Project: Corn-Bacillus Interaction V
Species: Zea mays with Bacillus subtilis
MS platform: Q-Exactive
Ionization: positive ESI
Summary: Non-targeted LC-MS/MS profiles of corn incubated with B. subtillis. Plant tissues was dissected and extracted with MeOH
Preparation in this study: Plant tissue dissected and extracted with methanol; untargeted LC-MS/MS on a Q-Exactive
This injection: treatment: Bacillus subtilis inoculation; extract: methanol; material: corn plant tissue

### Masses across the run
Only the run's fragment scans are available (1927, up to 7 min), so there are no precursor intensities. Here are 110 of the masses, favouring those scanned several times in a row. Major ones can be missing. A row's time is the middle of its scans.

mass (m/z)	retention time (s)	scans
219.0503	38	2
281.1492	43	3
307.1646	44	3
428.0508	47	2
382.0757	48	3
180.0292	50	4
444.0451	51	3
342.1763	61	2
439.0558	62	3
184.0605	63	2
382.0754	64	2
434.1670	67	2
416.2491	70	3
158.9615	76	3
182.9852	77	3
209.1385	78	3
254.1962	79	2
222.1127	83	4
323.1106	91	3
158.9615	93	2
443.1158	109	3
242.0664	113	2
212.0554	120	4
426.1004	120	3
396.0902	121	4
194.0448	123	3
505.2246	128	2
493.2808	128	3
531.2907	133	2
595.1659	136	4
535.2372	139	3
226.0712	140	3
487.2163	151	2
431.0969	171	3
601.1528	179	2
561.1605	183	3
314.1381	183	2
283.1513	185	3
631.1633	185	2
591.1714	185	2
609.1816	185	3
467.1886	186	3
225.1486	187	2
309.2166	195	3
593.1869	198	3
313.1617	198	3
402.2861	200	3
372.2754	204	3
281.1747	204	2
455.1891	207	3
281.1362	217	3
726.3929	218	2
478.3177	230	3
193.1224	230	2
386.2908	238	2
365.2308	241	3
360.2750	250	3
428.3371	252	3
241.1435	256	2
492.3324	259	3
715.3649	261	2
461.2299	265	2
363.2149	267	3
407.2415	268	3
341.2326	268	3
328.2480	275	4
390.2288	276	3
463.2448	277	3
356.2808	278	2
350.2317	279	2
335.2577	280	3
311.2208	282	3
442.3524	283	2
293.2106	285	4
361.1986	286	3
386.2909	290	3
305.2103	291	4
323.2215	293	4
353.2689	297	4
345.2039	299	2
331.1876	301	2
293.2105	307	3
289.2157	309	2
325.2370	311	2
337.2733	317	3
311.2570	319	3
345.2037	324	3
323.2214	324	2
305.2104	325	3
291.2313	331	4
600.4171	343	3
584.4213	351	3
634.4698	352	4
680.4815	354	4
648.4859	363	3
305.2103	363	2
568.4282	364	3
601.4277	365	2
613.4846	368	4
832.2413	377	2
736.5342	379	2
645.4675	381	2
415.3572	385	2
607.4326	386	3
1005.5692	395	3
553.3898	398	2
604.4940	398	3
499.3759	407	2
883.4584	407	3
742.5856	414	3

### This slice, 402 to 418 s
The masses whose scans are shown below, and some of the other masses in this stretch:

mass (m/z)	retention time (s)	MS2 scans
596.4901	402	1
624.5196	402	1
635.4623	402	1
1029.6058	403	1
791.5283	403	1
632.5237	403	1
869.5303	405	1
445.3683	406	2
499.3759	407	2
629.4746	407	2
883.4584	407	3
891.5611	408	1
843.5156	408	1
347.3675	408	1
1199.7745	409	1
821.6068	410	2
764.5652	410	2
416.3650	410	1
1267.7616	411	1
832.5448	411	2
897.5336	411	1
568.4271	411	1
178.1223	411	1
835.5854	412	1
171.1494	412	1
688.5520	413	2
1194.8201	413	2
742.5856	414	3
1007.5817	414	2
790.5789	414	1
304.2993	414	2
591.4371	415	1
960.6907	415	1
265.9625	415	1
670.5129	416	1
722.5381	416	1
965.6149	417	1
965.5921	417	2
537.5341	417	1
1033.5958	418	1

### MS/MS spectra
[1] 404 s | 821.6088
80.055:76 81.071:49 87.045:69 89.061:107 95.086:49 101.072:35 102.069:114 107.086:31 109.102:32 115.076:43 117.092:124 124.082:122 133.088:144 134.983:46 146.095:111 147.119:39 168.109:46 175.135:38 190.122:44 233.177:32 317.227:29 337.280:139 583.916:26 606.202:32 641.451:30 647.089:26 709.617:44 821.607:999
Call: Best ion formula, uncertain: C46H86NaO10+. This ion alone may not settle the call.

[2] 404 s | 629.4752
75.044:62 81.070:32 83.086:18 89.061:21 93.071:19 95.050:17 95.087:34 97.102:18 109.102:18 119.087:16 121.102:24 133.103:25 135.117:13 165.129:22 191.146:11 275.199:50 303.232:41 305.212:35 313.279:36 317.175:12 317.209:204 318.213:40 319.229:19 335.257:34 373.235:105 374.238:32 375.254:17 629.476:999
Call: Best ion formula, uncertain: C37H66NaO6+.
Peak formulas, by exact mass: 75.044 C3H7O2+ | 81.070 C6H9+ | 83.086 C6H11+ | 95.050 C6H7O+ | 135.117 C10H15+ | 303.232 C20H31O2+ | 305.212 C19H29O3+ | 317.175 C19H25O4+ | 317.209 C18H30NaO3+ | 373.235 C21H34NaO4+ | 375.254 C23H35O4+ | 629.476 C37H66NaO6+ precursor

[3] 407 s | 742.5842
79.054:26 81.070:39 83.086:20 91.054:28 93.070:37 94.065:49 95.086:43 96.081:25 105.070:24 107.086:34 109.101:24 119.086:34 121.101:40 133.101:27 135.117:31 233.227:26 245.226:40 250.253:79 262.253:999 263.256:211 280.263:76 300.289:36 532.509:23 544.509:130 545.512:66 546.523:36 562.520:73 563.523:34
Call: [M+H]+ of HexCer 36:2;O3, C42H79NO9. (p = 0.97).
Peak formulas, by exact mass: 94.065 C6H8N+ | 95.086 C7H11+ | 250.253 C17H32N+ | 262.253 C18H32N+ | 280.263 C18H34NO+ | 544.509 C36H66NO2+ (loss of C6H14O7) | 545.512 C33H69O5+ (loss of C9H11NO4) | 562.520 C36H68NO3+ (loss of C6H12O6)

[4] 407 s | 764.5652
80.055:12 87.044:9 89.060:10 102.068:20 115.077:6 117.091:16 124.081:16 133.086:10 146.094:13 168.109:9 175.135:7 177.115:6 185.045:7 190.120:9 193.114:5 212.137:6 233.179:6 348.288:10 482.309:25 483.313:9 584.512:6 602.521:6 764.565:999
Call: Elutes with scan 3, and the two masses fit one molecule, C42H79NO9, as [M+H]+ there and [M+Na]+ here. Probably HexCer 36:2;O3, C42H79NO9, as [M+Na]+. This scan alone may not settle the call. (p = 0.76).
Peak formulas, by exact mass: 87.044 C4H7O2+ | 117.091 C6H13O2+ | 146.094 C8H13NNa+ | 175.135 C12H17N+• | 185.045 C8H9O5+ | 190.120 C10H17NNaO+ | 764.565 C42H79NNaO9+ precursor

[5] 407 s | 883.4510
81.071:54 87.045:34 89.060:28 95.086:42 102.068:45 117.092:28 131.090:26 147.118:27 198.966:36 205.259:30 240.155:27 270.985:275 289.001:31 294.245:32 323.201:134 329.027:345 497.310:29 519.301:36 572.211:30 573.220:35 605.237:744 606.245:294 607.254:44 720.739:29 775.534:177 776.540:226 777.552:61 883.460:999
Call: Low-mass fragments fit 95.086 C7H11+, 81.071 C6H9+.

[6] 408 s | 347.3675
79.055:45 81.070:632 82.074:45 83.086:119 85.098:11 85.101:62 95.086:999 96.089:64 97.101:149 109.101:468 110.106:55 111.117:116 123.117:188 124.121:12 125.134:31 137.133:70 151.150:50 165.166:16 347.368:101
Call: Best ion formula, uncertain: C25H47+. (p = 0.72).
Peak formulas, by exact mass: 79.055 C6H7+ | 81.070 C6H9+ | 83.086 C6H11+ | 85.101 C6H13+ | 95.086 C7H11+ | 97.101 C7H13+ | 109.101 C8H13+ | 111.117 C8H15+ | 123.117 C9H15+ | 137.133 C10H17+ | 347.368 C25H47+ precursor

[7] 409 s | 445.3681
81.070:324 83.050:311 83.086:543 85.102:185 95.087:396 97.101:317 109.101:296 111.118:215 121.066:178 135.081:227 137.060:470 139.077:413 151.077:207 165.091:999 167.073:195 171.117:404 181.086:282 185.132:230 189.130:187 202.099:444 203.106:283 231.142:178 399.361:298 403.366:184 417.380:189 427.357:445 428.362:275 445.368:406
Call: Ion formula C29H49O3+; adduct and structure open. (p = 0.97).
Peak formulas, by exact mass: 81.070 C6H9+ | 83.050 C5H7O+ | 83.086 C6H11+ | 85.102 C6H13+ | 95.087 C7H11+ | 97.101 C7H13+ | 109.101 C8H13+ | 135.081 C9H11O+ | 137.060 C8H9O2+ | 165.091 C10H13O2+ | 171.117 C13H15+ | 181.086 C10H13O3+ | 185.132 C14H17+ | 202.099 C13H14O2+• | 203.106 C13H15O2+ | 399.361 C28H47O+ (loss of CH2O2) | 427.357 C29H47O2+ (loss of H2O) | 445.368 C29H49O3+ precursor

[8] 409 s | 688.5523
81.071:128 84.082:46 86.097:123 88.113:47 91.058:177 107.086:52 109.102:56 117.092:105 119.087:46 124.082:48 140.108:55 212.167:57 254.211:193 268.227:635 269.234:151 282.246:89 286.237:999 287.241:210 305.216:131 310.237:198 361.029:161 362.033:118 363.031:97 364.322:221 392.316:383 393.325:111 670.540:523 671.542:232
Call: Mass differences fit H2O to 670.540. Low-mass fragments fit 107.086 C8H11+, 86.097 C5H12N+, 81.071 C6H9+.

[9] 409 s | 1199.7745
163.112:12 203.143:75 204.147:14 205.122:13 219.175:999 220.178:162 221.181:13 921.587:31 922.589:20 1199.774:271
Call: Best structure, with high confidence: Antioxidant 1010, CC(C)(C)c1cc(CCC(=O)OCC(COC(=O)CCc2cc(C(C)(C)C)c(O)c(C(C)(C)C)c2)(COC(=O)CCc2cc(C(C)(C)C)c(O)c(C(C)(C)C)c2)COC(=O)CCc2cc(C(C)(C)C)c(O)c(C(C)(C)C)c2)cc(C(C)(C)C)c1O (C73H108O12, [M+Na]+). (p = 0.96).
Candidates for C73H108O12 [M+Na]+, with the chance of each: Antioxidant 1010, CC(C)(C)c1cc(CCC(=O)OCC(COC(=O)CCc2cc(C(C)(C)C)c(O)c(C(C)(C)C)c2)(COC(=O)CCc2cc(C(C)(C)C)c(O)c(C(C)(C)C)c2)COC(=O)CCc2cc(C(C)(C)C)c(O)c(C(C)(C)C)c2)cc(C(C)(C)C)c1O 0.96 | not listed 0.04
Peak formulas, by exact mass: 203.143 C14H19O+ | 219.175 C15H23O+ | 1199.774 C73H108NaO12+ precursor

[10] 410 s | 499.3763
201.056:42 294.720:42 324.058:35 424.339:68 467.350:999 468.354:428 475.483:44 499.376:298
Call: Ion formula C30H52NaO4+; adduct and structure open. (p = 0.90).
Peak formulas, by exact mass: 467.350 C29H48NaO3+ (loss of CH4O) | 499.376 C30H52NaO4+ precursor

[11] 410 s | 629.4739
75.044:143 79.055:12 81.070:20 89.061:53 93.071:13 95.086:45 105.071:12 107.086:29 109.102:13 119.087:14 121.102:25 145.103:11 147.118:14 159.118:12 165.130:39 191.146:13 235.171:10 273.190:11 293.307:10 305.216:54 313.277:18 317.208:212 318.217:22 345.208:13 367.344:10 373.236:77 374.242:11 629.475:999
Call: Best ion formula, uncertain: C37H66NaO6+.
Peak formulas, by exact mass: 75.044 C3H7O2+ | 79.055 C6H7+ | 81.070 C6H9+ | 93.071 C7H9+ | 95.086 C7H11+ | 107.086 C8H11+ | 109.102 C8H13+ | 317.208 C18H30NaO3+ | 345.208 C21H29O4+ | 373.236 C21H34NaO4+ | 629.475 C37H66NaO6+ precursor

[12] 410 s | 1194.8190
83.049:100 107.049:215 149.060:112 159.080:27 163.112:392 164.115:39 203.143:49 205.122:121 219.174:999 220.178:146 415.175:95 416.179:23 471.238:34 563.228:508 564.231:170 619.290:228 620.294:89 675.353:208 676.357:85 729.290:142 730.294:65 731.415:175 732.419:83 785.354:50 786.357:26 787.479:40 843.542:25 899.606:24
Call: Elutes with scan 9, and the two masses fit one molecule, C73H108O12, as [M+Na]+ there and [M+NH4]+ here. [M+NH4]+ of C73H108O12, probably Antioxidant 1010, CC(C)(C)c1cc(CCC(=O)OCC(COC(=O)CCc2cc(C(C)(C)C)c(O)c(C(C)(C)C)c2)(COC(=O)CCc2cc(C(C)(C)C)c(O)c(C(C)(C)C)c2)COC(=O)CCc2cc(C(C)(C)C)c(O)c(C(C)(C)C)c2)cc(C(C)(C)C)c1O. (p = 0.84).
Candidates for C73H108O12 [M+NH4]+, with the chance of each: Antioxidant 1010, CC(C)(C)c1cc(CCC(=O)OCC(COC(=O)CCc2cc(C(C)(C)C)c(O)c(C(C)(C)C)c2)(COC(=O)CCc2cc(C(C)(C)C)c(O)c(C(C)(C)C)c2)COC(=O)CCc2cc(C(C)(C)C)c(O)c(C(C)(C)C)c2)cc(C(C)(C)C)c1O 0.84 | not listed 0.16
Peak formulas, by exact mass: 83.049 C5H7O+ | 107.049 C7H7O+ hydroxybenzyl | 149.060 C9H9O2+ | 163.112 C11H15O+ | 203.143 C14H19O+ | 205.122 C13H17O2+ | 219.174 C15H23O+ | 415.175 C23H27O7+ | 675.353 C40H51O9+ | 729.290 C41H45O12+ | 731.415 C44H59O9+ | 785.354 C45H53O12+

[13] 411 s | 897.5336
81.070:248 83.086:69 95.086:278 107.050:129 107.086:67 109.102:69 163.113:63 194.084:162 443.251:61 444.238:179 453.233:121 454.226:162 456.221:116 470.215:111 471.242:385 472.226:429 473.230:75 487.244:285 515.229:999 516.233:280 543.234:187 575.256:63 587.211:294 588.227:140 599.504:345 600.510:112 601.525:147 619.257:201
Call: Low-mass fragments fit 107.086 C8H11+, 95.086 C7H11+, 83.086 C6H11+, 81.070 C6H9+.

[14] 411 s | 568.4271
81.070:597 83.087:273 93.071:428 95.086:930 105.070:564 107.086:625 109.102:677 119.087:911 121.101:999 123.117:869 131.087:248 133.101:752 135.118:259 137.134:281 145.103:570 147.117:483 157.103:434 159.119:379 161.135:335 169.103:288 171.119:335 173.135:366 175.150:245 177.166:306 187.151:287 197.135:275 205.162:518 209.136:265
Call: Low-mass fragments fit 147.117 C11H15+, 123.117 C9H15+, 107.086 C8H11+, 105.070 C8H9+, 95.086 C7H11+, 81.070 C6H9+.

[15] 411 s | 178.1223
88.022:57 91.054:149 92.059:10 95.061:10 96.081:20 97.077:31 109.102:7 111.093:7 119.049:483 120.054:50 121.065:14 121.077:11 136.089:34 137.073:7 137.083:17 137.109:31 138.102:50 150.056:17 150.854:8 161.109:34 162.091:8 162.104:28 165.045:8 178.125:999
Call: Mass differences fit C3H9N to 119.049. Candidate ion formulas, none certain: C11H16NO+, score 0.63. If right, neutral C11H15NO, [M+H]+. Under C11H16NO+: assigned product ions: 119.049 C8H7O+, 96.081 C6H10N+, 91.054 C7H7+.

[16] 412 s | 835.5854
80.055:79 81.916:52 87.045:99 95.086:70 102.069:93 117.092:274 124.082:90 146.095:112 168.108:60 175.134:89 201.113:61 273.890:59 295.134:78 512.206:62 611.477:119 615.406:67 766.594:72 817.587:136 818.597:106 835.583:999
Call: Low-mass fragments fit 95.086 C7H11+, 87.045 C4H7O2+.

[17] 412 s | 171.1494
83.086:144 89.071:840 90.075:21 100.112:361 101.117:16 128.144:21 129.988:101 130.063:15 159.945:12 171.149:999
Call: C9H19N2O+; most likely C9H18N2O as [M+H]+. No structure assigned. (p = 0.97).
Candidates for C9H18N2O [M+H]+, with the chance of each: 1-Cyclohexyl-3-ethylurea, CCNC(=O)NC1CCCCC1 0.24 | 2-amino-N-cyclohexylpropanamide, CC(N)C(=O)NC1CCCCC1 0.07 | not listed 0.69
Peak formulas, by exact mass: 83.086 C6H11+ (loss of C3H8N2O) | 89.071 C3H9N2O+ (loss of C6H10) | 100.112 C6H14N+ (loss of C3H5NO) | 171.149 C9H19N2O+ precursor

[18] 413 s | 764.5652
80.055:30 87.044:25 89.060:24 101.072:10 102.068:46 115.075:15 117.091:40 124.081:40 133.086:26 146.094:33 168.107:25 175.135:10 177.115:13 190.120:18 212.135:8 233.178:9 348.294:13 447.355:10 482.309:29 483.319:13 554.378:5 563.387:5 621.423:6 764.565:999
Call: Appears at about the same time as scan 3, and the two masses fit one molecule, C42H79NO9, as [M+H]+ there and [M+Na]+ here. A weak lead: HexCer 36:2;O3, C42H79NO9, [M+Na]+. This scan alone may not settle the call. (p = 0.64).
Peak formulas, by exact mass: 87.044 C4H7O2+ | 115.075 C6H11O2+ | 117.091 C6H13O2+ | 146.094 C8H13NNa+ | 175.135 C12H17N+• | 190.120 C10H17NNaO+ | 233.178 C15H23NO+• | 621.423 C33H60NNaO8+• | 764.565 C42H79NNaO9+ precursor

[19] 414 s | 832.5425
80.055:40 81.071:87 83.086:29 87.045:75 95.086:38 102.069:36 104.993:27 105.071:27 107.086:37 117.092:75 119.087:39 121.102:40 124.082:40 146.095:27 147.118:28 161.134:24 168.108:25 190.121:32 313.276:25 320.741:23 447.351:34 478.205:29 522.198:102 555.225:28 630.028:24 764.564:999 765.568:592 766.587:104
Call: Low-mass fragments fit 117.092 C6H13O2+, 87.045 C4H7O2+, 81.071 C6H9+.

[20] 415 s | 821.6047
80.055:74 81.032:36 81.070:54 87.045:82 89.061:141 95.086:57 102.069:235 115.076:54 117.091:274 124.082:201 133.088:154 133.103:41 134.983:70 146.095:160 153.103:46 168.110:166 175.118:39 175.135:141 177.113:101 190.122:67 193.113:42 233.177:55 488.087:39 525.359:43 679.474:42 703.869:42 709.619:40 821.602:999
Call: Low-mass fragments fit 115.076 C6H11O2+, 95.086 C7H11+, 89.061 C4H9O2+, 87.045 C4H7O2+, 81.070 C6H9+. Possible markers: 89.061 (polyethylene glycol unit).

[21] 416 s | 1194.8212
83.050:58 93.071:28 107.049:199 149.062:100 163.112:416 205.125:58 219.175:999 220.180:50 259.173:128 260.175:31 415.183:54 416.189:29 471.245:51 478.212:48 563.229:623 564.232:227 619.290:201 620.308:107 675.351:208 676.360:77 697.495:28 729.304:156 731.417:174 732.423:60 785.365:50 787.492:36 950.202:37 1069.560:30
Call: Comes out with scan 9, and the two masses fit one molecule, C73H108O12, as [M+Na]+ there and [M+NH4]+ here. [M+NH4]+ of C73H108O12, probably Antioxidant 1010, CC(C)(C)c1cc(CCC(=O)OCC(COC(=O)CCc2cc(C(C)(C)C)c(O)c(C(C)(C)C)c2)(COC(=O)CCc2cc(C(C)(C)C)c(O)c(C(C)(C)C)c2)COC(=O)CCc2cc(C(C)(C)C)c(O)c(C(C)(C)C)c2)cc(C(C)(C)C)c1O. (p = 0.82).
Candidates for C73H108O12 [M+NH4]+, with the chance of each: Antioxidant 1010, CC(C)(C)c1cc(CCC(=O)OCC(COC(=O)CCc2cc(C(C)(C)C)c(O)c(C(C)(C)C)c2)(COC(=O)CCc2cc(C(C)(C)C)c(O)c(C(C)(C)C)c2)COC(=O)CCc2cc(C(C)(C)C)c(O)c(C(C)(C)C)c2)cc(C(C)(C)C)c1O 0.82 | not listed 0.18
Peak formulas, by exact mass: 83.050 C5H7O+ | 107.049 C7H7O+ hydroxybenzyl | 163.112 C11H15O+ | 219.175 C15H23O+ | 415.183 C16H31O12+ | 471.245 C20H39O12+ | 675.351 C40H51O9+ | 731.417 C44H59O9+

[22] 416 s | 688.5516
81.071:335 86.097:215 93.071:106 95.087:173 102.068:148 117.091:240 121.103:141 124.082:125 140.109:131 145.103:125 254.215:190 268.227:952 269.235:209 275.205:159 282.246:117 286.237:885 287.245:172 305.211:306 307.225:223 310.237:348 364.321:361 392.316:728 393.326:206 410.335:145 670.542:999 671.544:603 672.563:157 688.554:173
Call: Level 4: C42H73NO6 | [M+H]+.
Peak formulas, by exact mass: 81.071 C6H9+ | 86.097 C5H12N+ | 93.071 C7H9+ | 117.091 C6H13O2+ | 268.227 C16H30NO2+ | 286.237 C16H32NO3+ | 305.211 C19H29O3+ | 307.225 C19H31O3+ | 310.237 C18H32NO3+ | 364.321 C23H42NO2+ | 392.316 C24H42NO3+ | 393.326 C24H43NO3+• | 670.542 C42H72NO5+ (loss of H2O) | 688.554 C42H74NO6+ precursor

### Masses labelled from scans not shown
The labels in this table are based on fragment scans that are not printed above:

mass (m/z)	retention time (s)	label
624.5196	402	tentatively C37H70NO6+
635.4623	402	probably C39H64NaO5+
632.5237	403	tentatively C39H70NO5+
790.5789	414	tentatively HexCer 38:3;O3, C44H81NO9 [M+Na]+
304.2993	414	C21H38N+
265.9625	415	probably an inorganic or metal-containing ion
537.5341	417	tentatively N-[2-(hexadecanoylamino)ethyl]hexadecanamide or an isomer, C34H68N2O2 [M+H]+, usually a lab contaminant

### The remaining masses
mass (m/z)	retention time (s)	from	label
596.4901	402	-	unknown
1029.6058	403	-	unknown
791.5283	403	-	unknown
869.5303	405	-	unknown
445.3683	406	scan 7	C29H49O3+
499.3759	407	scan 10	C30H52NaO4+
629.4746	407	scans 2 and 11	tentatively C37H66NaO6+
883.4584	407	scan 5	unknown
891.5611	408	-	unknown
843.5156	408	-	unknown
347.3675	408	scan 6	tentatively C25H47+
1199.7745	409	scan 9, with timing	probably [M+Na]+ of the molecule that gives 1194.8201 (likely Antioxidant 1010), usually a lab contaminant
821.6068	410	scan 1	tentatively C46H86NaO10+
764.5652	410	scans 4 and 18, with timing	probably [M+Na]+ of the molecule that gives 742.5856 (HexCer 36:2;O3)
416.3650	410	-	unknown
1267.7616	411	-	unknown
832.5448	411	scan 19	unknown
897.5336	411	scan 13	unknown
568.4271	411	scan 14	unknown
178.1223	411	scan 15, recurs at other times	unknown (perhaps background, or a peak's tail)
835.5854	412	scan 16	unknown
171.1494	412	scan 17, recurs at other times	probably C9H18N2O [M+H]+ (perhaps background, or a peak's tail)
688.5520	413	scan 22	probably C42H73NO6 [M+H]+
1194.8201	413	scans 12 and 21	likely Antioxidant 1010, C73H108O12 [M+NH4]+, usually a lab contaminant
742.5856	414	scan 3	HexCer 36:2;O3, C42H79NO9 [M+H]+
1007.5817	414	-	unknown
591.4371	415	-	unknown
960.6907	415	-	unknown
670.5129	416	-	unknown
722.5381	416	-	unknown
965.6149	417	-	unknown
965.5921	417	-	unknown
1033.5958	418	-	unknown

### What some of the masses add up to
- At 413 s, 2 masses probably come from one molecule, likely Antioxidant 1010 (C73H108O12), usually a lab contaminant: 1194.8201 [M+NH4]+ and 1199.7745 [M+Na]+.
- At 414 s, 2 masses probably come from one molecule, HexCer 36:2;O3 (C42H79NO9): 742.5856 [M+H]+ and 764.5652 [M+Na]+.